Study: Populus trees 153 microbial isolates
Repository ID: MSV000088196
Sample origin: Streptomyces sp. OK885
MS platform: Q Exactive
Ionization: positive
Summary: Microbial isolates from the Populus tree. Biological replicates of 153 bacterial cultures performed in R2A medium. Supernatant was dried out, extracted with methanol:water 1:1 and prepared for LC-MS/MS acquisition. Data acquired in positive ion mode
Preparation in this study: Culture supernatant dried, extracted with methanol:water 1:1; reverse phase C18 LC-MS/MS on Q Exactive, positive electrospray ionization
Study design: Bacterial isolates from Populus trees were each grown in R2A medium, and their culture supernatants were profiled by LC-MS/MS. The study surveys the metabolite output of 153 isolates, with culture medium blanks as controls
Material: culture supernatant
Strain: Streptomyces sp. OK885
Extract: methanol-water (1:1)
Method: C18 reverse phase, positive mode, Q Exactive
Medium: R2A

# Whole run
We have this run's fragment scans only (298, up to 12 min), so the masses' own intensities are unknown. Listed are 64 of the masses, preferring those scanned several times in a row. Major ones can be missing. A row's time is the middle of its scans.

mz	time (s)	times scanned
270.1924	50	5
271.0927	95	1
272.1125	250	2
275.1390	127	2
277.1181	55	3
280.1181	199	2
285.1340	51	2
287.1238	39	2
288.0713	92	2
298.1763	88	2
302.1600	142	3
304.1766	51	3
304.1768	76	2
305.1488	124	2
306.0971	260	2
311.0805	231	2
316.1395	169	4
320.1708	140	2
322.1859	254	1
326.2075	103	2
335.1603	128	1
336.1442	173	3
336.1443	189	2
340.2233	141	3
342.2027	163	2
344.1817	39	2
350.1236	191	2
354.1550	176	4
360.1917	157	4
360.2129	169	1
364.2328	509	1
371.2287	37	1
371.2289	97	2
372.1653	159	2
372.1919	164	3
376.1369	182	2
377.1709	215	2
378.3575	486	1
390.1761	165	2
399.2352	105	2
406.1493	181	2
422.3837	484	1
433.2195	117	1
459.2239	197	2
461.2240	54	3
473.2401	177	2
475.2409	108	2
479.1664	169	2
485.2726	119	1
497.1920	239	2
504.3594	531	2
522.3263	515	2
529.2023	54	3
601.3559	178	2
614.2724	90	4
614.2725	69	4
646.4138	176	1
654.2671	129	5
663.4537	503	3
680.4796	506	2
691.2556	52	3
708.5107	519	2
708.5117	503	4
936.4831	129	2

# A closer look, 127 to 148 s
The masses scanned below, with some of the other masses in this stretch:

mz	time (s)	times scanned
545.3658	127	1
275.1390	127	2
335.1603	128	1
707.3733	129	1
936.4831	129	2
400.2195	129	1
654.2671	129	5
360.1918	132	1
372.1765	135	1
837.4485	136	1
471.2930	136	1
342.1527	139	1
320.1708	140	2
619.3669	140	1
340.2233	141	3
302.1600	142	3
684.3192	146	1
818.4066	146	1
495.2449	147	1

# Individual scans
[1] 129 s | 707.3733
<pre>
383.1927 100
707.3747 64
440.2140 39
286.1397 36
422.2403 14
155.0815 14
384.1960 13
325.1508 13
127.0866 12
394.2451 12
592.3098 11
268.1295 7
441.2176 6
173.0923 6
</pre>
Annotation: Ion C32H51N8O10+, likely [M+H]+ of C32H50N8O10; structure open. (p = 0.90).
Peaks:
- 127.0866: C6H11N2O+
- 155.0815: C7H11N2O2+
- 173.0923: C7H13N2O3+
- 268.1295: C12H18N3O4+
- 286.1397: C12H20N3O5+
- 440.2140: C19H30N5O7+
- 707.3747: C32H51N8O10+ (precursor)

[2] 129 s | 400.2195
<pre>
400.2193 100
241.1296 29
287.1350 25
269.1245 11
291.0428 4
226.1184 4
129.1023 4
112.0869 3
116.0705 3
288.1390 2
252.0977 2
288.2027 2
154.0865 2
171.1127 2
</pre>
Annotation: Best ion formula, uncertain: C17H30N5O6+. Another ion of the same compound would help confirm this. (p = 0.85).
Peaks:
- 112.0869: C5H10N3+
- 116.0705: C5H10NO2+
- 129.1023: C6H13N2O+
- 154.0865: C8H12NO2+
- 171.1127: C8H15N2O2+
- 226.1184: C10H16N3O3+
- 241.1296: C10H17N4O3+
- 252.0977: C11H14N3O4+
- 269.1245: C11H17N4O4+
- 287.1350: C11H19N4O5+
- 288.2027: C12H26N5O3+
- 400.2193: C17H30N5O6+ (precursor)

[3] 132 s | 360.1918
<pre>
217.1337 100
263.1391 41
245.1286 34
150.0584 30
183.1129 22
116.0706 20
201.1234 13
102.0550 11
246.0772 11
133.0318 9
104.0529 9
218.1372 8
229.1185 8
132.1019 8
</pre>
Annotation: Tentatively Pro-Pro-Phe, O=C(O)C(Cc1ccccc1)NC(=O)C1CCCN1C(=O)C1CCCN1 or a related isomer (C19H25N3O4, [M+H]+). (p = 0.50). Likely class: Polypeptides.
Peaks:
- 102.0550: C4H8NO2+
- 116.0706: C5H10NO2+
- 132.1019: C6H14NO2+
- 183.1129: C9H15N2O2+
- 201.1234: C9H17N2O3+
- 217.1337: C13H17N2O+
- 229.1185: C10H17N2O4+
- 245.1286: C14H17N2O2+
- 246.0772: C13H12NO4+
- 263.1391: C14H19N2O3+ loss of C5H7NO

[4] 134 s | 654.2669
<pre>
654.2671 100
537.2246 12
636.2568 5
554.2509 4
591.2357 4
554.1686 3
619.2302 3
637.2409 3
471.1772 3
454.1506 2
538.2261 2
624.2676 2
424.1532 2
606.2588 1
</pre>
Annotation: Neutral losses: NH3 to 637.2409, H2O to 636.2568, H2O + NH3 to 619.2302. Formula candidates: C34H44N3O6S2+, score 0.39; C33H40N3O11+, score 0.33; C36H41NNaO9+, score 0.20.

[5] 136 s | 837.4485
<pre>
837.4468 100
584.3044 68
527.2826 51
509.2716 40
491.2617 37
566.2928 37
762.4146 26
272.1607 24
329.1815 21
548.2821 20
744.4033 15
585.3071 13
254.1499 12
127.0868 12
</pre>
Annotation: Neutral losses: C2H5NO2 to 762.4146. Low-mass fragments fit 127.0868 C6H11N2O+.

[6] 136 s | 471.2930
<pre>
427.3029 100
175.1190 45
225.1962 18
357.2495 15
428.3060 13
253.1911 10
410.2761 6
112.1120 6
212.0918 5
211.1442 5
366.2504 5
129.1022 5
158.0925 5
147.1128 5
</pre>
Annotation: Neutral losses: CO2 to 427.3029. Low-mass fragments fit 112.1120 C7H14N+.

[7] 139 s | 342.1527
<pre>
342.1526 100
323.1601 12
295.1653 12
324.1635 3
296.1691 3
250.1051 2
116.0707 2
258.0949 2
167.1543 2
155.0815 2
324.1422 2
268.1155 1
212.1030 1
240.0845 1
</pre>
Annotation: Ion formula C14H25NNaO7+; adduct and structure open. Another ion of the same compound would help confirm this.

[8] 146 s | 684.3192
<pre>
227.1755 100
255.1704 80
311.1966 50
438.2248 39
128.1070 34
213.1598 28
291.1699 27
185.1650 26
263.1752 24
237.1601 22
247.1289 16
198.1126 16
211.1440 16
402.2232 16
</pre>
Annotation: Best ion formula, uncertain: C29H46N7O12+. Another ion of the same compound would help confirm this. (p = 0.63).
Peaks:
- 128.1070: C7H14NO+
- 185.1650: C10H21N2O+
- 198.1126: C10H16NO3+
- 211.1440: C11H19N2O2+
- 213.1598: C11H21N2O2+
- 227.1755: C12H23N2O2+
- 237.1601: C13H21N2O2+
- 247.1289: C10H19N2O5+
- 255.1704: C13H23N2O3+
- 263.1752: C15H23N2O2+
- 291.1699: C16H23N2O3+
- 311.1966: C16H27N2O4+
- 402.2232: C18H32N3O7+
- 438.2248: C21H32N3O7+

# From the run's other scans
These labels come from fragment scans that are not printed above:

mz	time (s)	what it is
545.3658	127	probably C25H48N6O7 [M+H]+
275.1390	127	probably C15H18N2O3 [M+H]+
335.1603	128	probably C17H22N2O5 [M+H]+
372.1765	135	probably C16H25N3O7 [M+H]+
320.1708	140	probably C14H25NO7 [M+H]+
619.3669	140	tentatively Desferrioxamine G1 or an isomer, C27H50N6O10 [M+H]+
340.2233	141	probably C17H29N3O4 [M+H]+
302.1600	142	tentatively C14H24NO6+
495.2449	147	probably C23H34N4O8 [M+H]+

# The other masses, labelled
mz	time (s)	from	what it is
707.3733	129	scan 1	probably C32H50N8O10 [M+H]+
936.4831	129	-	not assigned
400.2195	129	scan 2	tentatively C17H30N5O6+
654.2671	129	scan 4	not assigned
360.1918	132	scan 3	tentatively Pro-Pro-Phe or an isomer, C19H25N3O4 [M+H]+
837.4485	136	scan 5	not assigned
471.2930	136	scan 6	not assigned
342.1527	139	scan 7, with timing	probably [M+Na]+ of the molecule that gives 320.1708 (C14H25NO7)
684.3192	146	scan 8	tentatively C29H46N7O12+
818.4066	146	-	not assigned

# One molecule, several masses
- At 140 s, 2 masses probably come from one molecule, C14H25NO7: 320.1708 [M+H]+ and 342.1527 [M+Na]+.